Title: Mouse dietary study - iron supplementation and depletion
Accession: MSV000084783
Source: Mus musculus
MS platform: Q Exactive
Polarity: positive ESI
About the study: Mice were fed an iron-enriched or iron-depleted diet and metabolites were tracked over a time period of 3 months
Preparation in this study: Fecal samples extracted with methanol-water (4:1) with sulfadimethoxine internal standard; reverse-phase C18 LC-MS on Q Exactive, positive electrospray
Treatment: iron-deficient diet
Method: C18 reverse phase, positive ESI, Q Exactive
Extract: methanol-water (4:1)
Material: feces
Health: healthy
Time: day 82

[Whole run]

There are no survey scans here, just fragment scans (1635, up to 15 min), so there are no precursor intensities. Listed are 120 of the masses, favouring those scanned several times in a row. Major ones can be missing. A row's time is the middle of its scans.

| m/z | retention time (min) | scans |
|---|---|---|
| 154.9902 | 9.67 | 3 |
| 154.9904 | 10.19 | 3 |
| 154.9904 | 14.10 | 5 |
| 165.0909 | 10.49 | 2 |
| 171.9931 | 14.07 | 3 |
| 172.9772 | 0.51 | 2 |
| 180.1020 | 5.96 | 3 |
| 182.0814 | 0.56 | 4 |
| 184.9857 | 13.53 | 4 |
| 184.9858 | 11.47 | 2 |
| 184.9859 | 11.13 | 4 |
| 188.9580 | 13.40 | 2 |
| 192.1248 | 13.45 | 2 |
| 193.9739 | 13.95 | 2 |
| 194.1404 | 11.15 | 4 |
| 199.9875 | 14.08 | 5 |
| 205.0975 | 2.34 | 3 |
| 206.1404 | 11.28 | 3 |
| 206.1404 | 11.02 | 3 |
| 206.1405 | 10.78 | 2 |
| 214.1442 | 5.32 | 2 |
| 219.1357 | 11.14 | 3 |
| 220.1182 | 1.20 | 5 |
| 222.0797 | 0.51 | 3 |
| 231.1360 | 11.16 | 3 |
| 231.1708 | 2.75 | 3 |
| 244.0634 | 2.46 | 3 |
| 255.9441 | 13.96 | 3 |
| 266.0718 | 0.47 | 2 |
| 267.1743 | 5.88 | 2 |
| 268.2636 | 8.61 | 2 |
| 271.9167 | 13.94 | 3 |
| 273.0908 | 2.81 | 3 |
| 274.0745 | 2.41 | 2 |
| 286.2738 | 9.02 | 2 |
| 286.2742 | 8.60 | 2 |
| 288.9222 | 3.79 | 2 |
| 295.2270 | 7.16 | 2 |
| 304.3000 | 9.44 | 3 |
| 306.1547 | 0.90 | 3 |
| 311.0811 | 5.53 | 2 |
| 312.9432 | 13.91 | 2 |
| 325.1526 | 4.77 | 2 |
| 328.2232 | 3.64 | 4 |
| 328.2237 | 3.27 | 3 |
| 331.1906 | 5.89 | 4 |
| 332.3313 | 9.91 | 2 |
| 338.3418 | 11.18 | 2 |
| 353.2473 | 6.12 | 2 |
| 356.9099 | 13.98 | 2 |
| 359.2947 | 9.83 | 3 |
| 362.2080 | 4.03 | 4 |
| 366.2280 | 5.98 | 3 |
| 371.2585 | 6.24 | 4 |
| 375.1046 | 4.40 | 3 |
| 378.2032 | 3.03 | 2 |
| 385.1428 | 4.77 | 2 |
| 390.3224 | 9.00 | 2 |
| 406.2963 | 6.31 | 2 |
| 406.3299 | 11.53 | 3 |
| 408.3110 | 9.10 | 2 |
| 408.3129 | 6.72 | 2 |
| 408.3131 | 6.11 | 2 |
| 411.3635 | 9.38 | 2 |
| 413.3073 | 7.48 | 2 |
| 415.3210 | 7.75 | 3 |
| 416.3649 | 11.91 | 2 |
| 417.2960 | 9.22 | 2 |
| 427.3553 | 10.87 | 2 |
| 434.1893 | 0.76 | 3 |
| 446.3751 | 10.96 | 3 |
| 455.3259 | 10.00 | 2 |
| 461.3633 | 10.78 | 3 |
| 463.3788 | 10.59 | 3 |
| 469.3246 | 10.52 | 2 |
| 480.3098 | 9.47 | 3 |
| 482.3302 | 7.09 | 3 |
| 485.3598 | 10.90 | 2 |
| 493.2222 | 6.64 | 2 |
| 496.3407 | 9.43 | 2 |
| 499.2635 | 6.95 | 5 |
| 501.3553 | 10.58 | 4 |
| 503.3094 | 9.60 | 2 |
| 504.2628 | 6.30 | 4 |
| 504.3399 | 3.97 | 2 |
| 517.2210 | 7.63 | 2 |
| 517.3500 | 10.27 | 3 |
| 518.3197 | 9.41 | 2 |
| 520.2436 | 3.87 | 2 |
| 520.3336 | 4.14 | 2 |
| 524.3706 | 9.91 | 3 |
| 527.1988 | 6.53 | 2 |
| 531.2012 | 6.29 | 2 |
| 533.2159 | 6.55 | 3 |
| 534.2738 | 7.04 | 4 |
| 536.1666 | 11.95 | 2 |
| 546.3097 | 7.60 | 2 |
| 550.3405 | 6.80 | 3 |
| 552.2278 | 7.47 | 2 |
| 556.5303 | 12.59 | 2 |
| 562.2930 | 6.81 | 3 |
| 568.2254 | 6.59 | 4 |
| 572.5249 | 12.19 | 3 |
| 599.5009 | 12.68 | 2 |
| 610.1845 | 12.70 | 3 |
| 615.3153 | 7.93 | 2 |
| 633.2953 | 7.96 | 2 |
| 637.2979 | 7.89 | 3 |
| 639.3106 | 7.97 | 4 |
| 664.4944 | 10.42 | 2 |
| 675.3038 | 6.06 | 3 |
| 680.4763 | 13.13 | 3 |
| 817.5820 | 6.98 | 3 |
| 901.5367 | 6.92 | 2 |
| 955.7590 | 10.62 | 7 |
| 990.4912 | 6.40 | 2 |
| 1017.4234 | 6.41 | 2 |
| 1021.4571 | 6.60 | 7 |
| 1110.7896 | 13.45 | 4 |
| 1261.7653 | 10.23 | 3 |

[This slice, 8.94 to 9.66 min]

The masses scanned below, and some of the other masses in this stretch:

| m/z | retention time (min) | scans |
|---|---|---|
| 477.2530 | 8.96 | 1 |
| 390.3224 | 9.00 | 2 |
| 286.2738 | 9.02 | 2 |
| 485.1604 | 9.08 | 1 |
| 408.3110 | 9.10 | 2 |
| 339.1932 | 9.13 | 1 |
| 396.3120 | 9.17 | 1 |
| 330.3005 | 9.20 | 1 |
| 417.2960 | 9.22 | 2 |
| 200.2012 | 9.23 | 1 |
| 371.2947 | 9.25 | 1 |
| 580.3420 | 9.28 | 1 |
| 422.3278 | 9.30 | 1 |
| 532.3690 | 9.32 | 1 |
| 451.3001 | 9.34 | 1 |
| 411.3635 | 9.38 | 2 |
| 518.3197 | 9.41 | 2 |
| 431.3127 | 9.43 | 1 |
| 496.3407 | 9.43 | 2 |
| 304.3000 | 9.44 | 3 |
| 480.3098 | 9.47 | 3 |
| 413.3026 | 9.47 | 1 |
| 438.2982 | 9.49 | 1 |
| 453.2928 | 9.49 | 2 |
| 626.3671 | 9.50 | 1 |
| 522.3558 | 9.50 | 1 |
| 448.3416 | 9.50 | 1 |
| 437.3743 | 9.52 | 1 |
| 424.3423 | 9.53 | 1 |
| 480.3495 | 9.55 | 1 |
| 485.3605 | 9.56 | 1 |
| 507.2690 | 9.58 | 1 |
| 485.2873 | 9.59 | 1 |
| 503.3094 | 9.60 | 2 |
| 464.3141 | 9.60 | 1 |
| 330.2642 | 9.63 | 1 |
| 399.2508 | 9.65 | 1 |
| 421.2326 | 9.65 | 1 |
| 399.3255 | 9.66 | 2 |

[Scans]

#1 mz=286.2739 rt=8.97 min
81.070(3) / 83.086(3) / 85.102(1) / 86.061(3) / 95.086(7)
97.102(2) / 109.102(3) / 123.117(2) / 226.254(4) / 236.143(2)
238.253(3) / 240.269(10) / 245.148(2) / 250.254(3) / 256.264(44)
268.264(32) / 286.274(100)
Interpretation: Ion C17H36NO2+, likely [M+H]+ of C17H35NO2; structure open.
Structure candidates for C17H35NO2 [M+H]+, most likely first: 3-dehydro-15-methylhexadecasphinganine, CC(C)CCCCCCCCCCCC(=O)C(N)CO 16%; 2-amino-1-hydroxyheptadecan-3-one, CCCCCCCCCCCCCCC(=O)C(N)CO 7%; none of these 77%
Peaks: 81.070 = C6H9+; 83.086 = C6H11+; 86.061 = C4H8NO+; 95.086 = C7H11+; 97.102 = C7H13+; 109.102 = C8H13+; 123.117 = C9H15+; 226.254 = C15H32N+ loss of C2H4O2; 238.253 = C16H32N+ loss of CH4O2; 240.269 = C16H34N+ loss of CH2O2; 250.254 = C17H32N+ loss of 2 H2O; 256.264 = C16H34NO+ loss of CH2O; 268.264 = C17H34NO+ loss of H2O; 286.274 = C17H36NO2+ (precursor)

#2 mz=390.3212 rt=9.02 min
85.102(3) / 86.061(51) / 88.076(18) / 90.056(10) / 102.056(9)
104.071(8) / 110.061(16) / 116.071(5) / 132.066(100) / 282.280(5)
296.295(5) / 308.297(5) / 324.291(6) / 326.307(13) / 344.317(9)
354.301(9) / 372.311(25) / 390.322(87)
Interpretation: Ion C21H44NO5+, likely [M+H]+ of C21H43NO5; structure open.
Structure candidates for C21H43NO5 [M+H]+, most likely first: CCCCCCCCCCCCCCC(O)C(O)C(CO)NC(C)C(=O)O (in silico) 18%; none of these 82%
Peaks: 86.061 = C4H8NO+; 88.076 = C4H10NO+; 90.056 = C3H8NO2+; 102.056 = C4H8NO2+; 104.071 = C4H10NO2+; 110.061 = C6H8NO+; 116.071 = C5H10NO2+; 132.066 = C5H10NO3+; 282.280 = C18H36NO+; 296.295 = C19H38NO+ loss of C2H6O4; 308.297 = C20H38NO+; 324.291 = C20H38NO2+; 326.307 = C20H40NO2+ loss of CH2O2 + H2O; 344.317 = C20H42NO3+ loss of CH2O2; 354.301 = C21H40NO3+ loss of 2 H2O; 372.311 = C21H42NO4+ loss of H2O; 390.322 = C21H44NO5+ (precursor)

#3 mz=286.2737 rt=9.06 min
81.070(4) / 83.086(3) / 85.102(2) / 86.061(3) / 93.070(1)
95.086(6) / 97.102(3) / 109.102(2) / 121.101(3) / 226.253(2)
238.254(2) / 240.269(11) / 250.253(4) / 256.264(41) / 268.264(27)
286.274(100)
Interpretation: Ion formula C17H36NO2+; adduct and structure open.
Peaks: 81.070 = C6H9+; 83.086 = C6H11+; 85.102 = C6H13+; 86.061 = C4H8NO+; 95.086 = C7H11+; 97.102 = C7H13+; 109.102 = C8H13+; 121.101 = C9H13+; 226.253 = C15H32N+ loss of C2H4O2; 238.254 = C16H32N+ loss of CH4O2; 240.269 = C16H34N+ loss of CH2O2; 250.253 = C17H32N+ loss of 2 H2O; 256.264 = C16H34NO+ loss of CH2O; 268.264 = C17H34NO+ loss of H2O; 286.274 = C17H36NO2+ (precursor)

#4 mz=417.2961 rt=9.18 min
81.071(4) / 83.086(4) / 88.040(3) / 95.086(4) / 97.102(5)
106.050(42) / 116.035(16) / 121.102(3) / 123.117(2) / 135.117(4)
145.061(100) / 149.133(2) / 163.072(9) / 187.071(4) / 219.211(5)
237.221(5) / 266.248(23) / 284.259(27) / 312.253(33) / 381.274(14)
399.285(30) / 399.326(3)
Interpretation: Ion C21H41N2O6+, likely [M+H]+ of C21H40N2O6; structure open. Likely class: Carboxylic acids and derivatives.
Structure candidates for C21H40N2O6 [M+H]+, most likely first: CCCCCCCCCCCCCC(O)CC(=O)NCC(=O)NC(CO)C(=O)O (in silico) 15%; CC(C)CCCCCCCCCCC(O)CC(=O)NCC(=O)NC(CO)C(=O)O (in silico) 6%; none of these 79%
Peaks: 81.071 = C6H9+; 83.086 = C6H11+; 95.086 = C7H11+; 97.102 = C7H13+; 106.050 = C3H8NO3+; 116.035 = C4H6NO3+; 145.061 = C5H9N2O3+; 163.072 = C5H11N2O4+; 187.071 = C7H11N2O4+; 219.211 = C16H27+; 237.221 = C16H29O+; 266.248 = C17H32NO+; 284.259 = C17H34NO2+; 312.253 = C18H34NO3+; 381.274 = C21H37N2O4+ loss of 2 H2O

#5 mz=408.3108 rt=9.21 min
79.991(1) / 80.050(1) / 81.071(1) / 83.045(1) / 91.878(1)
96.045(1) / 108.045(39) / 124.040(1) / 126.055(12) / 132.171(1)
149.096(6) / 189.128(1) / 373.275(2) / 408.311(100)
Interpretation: Ion formula C24H42NO4+; adduct and structure open.
Peaks: 108.045 = C6H6NO+; 126.055 = C6H8NO2+; 149.096 = C10H13O+; 373.275 = C24H37O3+ loss of H2O + NH3; 408.311 = C24H42NO4+ (precursor)

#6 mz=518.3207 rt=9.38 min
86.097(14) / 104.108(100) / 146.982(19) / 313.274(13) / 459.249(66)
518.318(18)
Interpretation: Lipid LPC 16:0 (C24H50NO7P, [M+Na]+), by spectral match. Class: lysophosphatidylcholine.
Peaks: 86.097 = C5H12N+; 104.108 = C5H14NO+; 146.982 = C2H5NaO4P+; 313.274 = C19H37O3+; 459.249 = C21H41NaO7P+ loss of C3H9N; 518.318 = C24H50NNaO7P+ (precursor)

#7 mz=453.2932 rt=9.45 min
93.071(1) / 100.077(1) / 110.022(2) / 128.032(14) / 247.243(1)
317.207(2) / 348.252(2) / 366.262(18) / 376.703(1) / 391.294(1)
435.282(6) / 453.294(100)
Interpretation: Ion C22H42N2NaO6+, likely [M+Na]+ of C22H42N2O6; structure open. Likely class: Carboxylic acids and derivatives.
Structure candidates for C22H42N2O6 [M+Na]+, most likely first: N-3-hydroxy-13-methyl-hexadecanoyl glycyl-serine, CC(C)CCCCCCCCCCCC(O)CC(=O)NCC(=O)NC(CO)C(=O)O 44%; CCCCCCCCCCCCCCC(O)CC(=O)NCC(=O)NC(CO)C(=O)O (in silico) 5%; none of these 51%
Peaks: 110.022 = C3H5NNaO2+; 128.032 = C3H7NNaO3+; 348.252 = C19H35NNaO3+; 366.262 = C19H37NNaO4+ loss of C3H5NO2; 391.294 = C21H40N2NaO3+ loss of CH2O3; 435.282 = C22H40N2NaO5+ loss of H2O; 453.294 = C22H42N2NaO6+ (precursor)

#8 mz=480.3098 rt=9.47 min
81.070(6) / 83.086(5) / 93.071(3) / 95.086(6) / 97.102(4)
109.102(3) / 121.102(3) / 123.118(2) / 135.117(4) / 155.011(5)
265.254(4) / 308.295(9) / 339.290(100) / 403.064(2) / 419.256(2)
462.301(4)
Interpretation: [M+H]+ of LPE 18:1, C23H46NO7P (rule-based lipid annotation).
Peaks: 81.070 = C6H9+; 83.086 = C6H11+; 95.086 = C7H11+; 97.102 = C7H13+; 155.011 = C3H8O5P+; 265.254 = C18H33O+; 308.295 = C20H38NO+; 339.290 = C21H39O3+

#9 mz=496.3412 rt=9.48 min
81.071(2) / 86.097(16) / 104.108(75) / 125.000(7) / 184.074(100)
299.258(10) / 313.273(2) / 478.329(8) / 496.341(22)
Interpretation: Lipid: LPC 16:0 (C24H50NO7P, [M+H]+).
Peaks: 86.097 = C5H12N+; 104.108 = C5H14NO+; 125.000 = C2H6O4P+; 184.074 = C5H15NO4P+; 299.258 = C18H35O3+; 478.329 = C24H49NO6P+ loss of H2O; 496.341 = C24H51NO7P+ (precursor)

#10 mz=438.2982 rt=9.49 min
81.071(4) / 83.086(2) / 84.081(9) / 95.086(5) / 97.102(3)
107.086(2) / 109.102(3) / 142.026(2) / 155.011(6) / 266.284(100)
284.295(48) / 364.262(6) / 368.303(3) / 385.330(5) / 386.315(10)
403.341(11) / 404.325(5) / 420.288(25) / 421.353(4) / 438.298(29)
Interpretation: Level 3: C21H44NO6P | [M+H]+ | LPE O-16:1 or isomer. (ether lysophosphatidylethanolamine).
Peaks: 81.071 = C6H9+; 83.086 = C6H11+; 84.081 = C5H10N+; 95.086 = C7H11+; 97.102 = C7H13+; 142.026 = C2H9NO4P+; 155.011 = C3H8O5P+; 266.284 = C18H36N+; 284.295 = C18H38NO+; 364.262 = C18H39NO4P+ loss of C3H6O2; 420.288 = C21H43NO5P+ loss of H2O; 438.298 = C21H45NO6P+ (precursor)

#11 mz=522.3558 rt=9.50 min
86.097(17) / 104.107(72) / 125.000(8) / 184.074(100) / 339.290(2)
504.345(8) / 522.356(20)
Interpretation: LPC 18:1, C26H52NO7P, [M+H]+; lysophosphatidylcholine by its class-specific fragments.
Peaks: 86.097 = C5H12N+; 104.107 = C5H14NO+; 125.000 = C2H6O4P+; 184.074 = C5H15NO4P+; 504.345 = C26H51NO6P+ loss of H2O; 522.356 = C26H53NO7P+ (precursor)

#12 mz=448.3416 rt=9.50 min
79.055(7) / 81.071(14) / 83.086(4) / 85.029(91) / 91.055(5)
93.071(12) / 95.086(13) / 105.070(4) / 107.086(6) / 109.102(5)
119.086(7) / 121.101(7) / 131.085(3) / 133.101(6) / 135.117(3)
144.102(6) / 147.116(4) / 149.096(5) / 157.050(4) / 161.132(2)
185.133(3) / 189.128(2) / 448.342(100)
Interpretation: [M+H]+ of C27H45NO4. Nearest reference: CAR 20:4; the fit is partial. Compound class: acylcarnitine.
Peaks: 79.055 = C6H7+; 81.071 = C6H9+; 83.086 = C6H11+; 85.029 = C4H5O2+; 91.055 = C7H7+; 93.071 = C7H9+; 95.086 = C7H11+; 105.070 = C8H9+; 107.086 = C8H11+; 109.102 = C8H13+; 119.086 = C9H11+; 121.101 = C9H13+; 131.085 = C10H11+; 133.101 = C10H13+; 135.117 = C10H15+; 144.102 = C7H14NO2+; 147.116 = C11H15+; 149.096 = C10H13O+; 157.050 = C7H9O4+; 161.132 = C12H17+; 185.133 = C14H17+; 448.342 = C27H46NO4+ (precursor)

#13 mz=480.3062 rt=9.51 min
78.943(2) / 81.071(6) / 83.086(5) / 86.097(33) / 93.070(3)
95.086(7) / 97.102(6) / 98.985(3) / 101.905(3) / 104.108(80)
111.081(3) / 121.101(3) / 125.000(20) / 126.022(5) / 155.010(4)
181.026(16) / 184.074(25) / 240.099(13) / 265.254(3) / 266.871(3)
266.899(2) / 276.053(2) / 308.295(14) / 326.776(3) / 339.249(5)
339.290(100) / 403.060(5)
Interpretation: Ion formula C23H47NO7P+; adduct and structure open. Likely class: Glycerophospholipids.
Peaks: 81.071 = C6H9+; 83.086 = C6H11+; 86.097 = C5H12N+; 95.086 = C7H11+; 97.102 = C7H13+; 104.108 = C5H14NO+; 125.000 = C2H6O4P+; 181.026 = C5H10O5P+; 184.074 = C5H15NO4P+; 240.099 = C8H19NO5P+; 308.295 = C20H38NO+; 339.290 = C21H39O3+

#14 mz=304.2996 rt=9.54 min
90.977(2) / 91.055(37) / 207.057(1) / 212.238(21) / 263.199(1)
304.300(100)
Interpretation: [M]+ of C21H38N: Benzododecinium, CCCCCCCCCCCC[N+](C)(C)Cc1ccccc1, or an isomer much like it. Likely class: Benzene and substituted derivatives.
Peaks: 91.055 = C7H7+; 212.238 = C14H30N+ loss of C7H8; 304.300 = C21H38N+ (precursor)

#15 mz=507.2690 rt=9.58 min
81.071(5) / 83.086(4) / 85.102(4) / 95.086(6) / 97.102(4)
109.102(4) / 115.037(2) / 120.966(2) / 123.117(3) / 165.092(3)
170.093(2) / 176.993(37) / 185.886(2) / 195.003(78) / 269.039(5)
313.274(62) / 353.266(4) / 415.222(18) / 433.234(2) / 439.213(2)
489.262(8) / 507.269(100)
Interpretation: [M+Na]+ of LPG 16:0, C22H45O9P.
Peaks: 81.071 = C6H9+; 83.086 = C6H11+; 85.102 = C6H13+; 95.086 = C7H11+; 97.102 = C7H13+; 109.102 = C8H13+; 176.993 = C3H7NaO5P+; 195.003 = C3H9NaO6P+; 313.274 = C19H37O3+; 415.222 = C19H37NaO6P+ loss of C3H8O3; 489.262 = C22H43NaO8P+ loss of H2O; 507.269 = C22H45NaO9P+ (precursor)

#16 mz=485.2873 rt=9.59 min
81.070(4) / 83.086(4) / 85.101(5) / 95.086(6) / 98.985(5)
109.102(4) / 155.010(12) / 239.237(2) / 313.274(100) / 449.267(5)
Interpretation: Comes out with scan 15, and together they fit one molecule, C22H45O9P, as [M+Na]+ there and [M+H]+ here. Tentative: LPG 16:0 (C22H45O9P, [M+H]+). (lysophosphatidylglycerol).
Peaks: 109.102 = C8H13+; 155.010 = C3H8O5P+; 239.237 = C16H31O+; 313.274 = C19H37O3+; 449.267 = C22H42O7P+ loss of 2 H2O

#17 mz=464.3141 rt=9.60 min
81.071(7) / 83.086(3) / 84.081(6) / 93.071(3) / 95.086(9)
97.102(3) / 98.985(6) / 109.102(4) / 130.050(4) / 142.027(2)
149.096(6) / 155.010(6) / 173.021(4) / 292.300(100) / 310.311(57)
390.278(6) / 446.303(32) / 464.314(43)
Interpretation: Ion C23H47NO6P+, likely [M+H]+ of C23H46NO6P; structure open. Likely class: Glycerophospholipids.
Structure candidates for C23H46NO6P [M+H]+, most likely first: CCCCCC=CCC=CCCCCCCCCNCCOP(=O)(O)OCC(O)CO (in silico) 13%; none of these 87%
Peaks: 81.071 = C6H9+; 84.081 = C5H10N+; 95.086 = C7H11+; 98.985 = H4O4P+; 130.050 = C5H8NO3+; 149.096 = C10H13O+; 155.010 = C3H8O5P+; 292.300 = C20H38N+; 310.311 = C20H40NO+; 390.278 = C20H41NO4P+ loss of C3H6O2; 446.303 = C23H45NO5P+ loss of H2O; 464.314 = C23H47NO6P+ (precursor)

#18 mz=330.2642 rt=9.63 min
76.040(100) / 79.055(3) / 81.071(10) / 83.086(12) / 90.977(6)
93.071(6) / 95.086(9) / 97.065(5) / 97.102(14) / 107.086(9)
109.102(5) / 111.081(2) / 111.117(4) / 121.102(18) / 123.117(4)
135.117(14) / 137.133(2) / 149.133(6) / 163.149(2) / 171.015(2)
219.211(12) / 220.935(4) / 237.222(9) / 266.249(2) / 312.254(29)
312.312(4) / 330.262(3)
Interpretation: [M+H]+, C18H35NO4, CCCCCCCCCCCCCC(O)CC(=O)NCC(=O)O, 3-hydroxyhexadecanoyl glycine [level 2] Chain, branch and double-bond positions are not determined. Class: Carboxylic acids and derivatives.
Peaks: 76.040 = C2H6NO2+; 79.055 = C6H7+; 81.071 = C6H9+; 83.086 = C6H11+; 93.071 = C7H9+; 95.086 = C7H11+; 97.065 = C6H9O+; 97.102 = C7H13+; 107.086 = C8H11+; 109.102 = C8H13+; 111.081 = C7H11O+; 111.117 = C8H15+; 121.102 = C9H13+; 123.117 = C9H15+; 135.117 = C10H15+; 137.133 = C10H17+; 149.133 = C11H17+; 163.149 = C12H19+; 219.211 = C16H27+; 237.222 = C16H29O+ loss of C2H7NO3; 266.249 = C17H32NO+ loss of CH2O2 + H2O; 312.254 = C18H34NO3+ loss of H2O; 330.262 = C18H36NO4+ (precursor)

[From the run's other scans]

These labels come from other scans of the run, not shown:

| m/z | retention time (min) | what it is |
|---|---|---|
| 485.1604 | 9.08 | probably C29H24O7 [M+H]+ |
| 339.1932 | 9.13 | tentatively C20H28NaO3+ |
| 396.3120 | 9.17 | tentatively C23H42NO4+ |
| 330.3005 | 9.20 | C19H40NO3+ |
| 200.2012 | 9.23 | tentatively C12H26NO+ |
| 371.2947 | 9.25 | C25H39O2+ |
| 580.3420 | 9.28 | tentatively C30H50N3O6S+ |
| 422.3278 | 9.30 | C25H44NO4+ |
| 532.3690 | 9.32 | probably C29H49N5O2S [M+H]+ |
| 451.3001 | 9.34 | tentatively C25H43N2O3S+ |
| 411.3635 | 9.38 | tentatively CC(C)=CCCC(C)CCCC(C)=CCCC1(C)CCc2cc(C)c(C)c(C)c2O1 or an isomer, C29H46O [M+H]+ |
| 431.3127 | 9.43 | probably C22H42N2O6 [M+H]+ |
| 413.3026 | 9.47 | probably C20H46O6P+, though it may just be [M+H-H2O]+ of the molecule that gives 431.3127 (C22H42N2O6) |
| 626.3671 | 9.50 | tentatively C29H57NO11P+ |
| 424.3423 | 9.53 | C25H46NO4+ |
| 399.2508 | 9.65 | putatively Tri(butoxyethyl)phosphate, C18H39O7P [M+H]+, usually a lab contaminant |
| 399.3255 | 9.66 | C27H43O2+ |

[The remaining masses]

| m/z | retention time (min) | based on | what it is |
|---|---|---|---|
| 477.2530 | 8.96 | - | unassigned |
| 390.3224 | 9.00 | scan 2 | probably C21H43NO5 [M+H]+ |
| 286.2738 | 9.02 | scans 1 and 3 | probably C17H35NO2 [M+H]+ |
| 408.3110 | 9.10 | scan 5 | C24H42NO4+ |
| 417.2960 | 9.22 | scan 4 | probably C21H40N2O6 [M+H]+ |
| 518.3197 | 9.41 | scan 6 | putatively LPC 16:0, C24H50NO7P [M+Na]+ |
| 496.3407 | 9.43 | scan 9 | LPC 16:0, C24H50NO7P [M+H]+ |
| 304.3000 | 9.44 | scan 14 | Benzododecinium or an isomer, C21H38N [M]+, usually a lab contaminant |
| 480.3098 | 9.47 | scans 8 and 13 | LPE 18:1, C23H46NO7P [M+H]+ |
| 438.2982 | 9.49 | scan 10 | tentatively LPE O-16:1 or an isomer, C21H44NO6P [M+H]+ |
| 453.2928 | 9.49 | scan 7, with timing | probably [M+Na]+ of the molecule that gives 431.3127 (C22H42N2O6) |
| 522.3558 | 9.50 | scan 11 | LPC 18:1, C26H52NO7P [M+H]+ |
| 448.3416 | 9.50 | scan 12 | tentatively CAR 20:4 or an isomer, C27H45NO4 [M+H]+ |
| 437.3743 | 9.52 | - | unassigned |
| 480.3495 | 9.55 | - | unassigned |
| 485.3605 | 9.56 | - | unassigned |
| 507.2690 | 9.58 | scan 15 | LPG 16:0, C22H45O9P [M+Na]+ |
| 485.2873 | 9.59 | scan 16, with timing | probably [M+H]+ of the molecule that gives 507.2690 (LPG 16:0) |
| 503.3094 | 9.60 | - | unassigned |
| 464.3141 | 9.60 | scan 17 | probably C23H46NO6P [M+H]+ |
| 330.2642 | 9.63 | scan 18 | putatively 3-hydroxyhexadecanoyl glycine or an isomer, C18H35NO4 [M+H]+ |
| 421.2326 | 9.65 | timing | probably [M+Na]+ of the molecule that gives 399.2508 (putatively Tri(butoxyethyl)phosphate), usually a lab contaminant |

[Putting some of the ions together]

- At 9.43 min, 2 masses probably come from one molecule, C22H42N2O6: 431.3127 [M+H]+ and 453.2928 [M+Na]+.
- At 9.58 min, 2 masses probably come from one molecule, LPG 16:0 (C22H45O9P): 507.2690 [M+Na]+ and 485.2873 [M+H]+.
- At 9.65 min, 2 masses probably come from one molecule, putatively Tri(butoxyethyl)phosphate (C18H39O7P), usually a lab contaminant: 399.2508 [M+H]+ and 421.2326 [M+Na]+.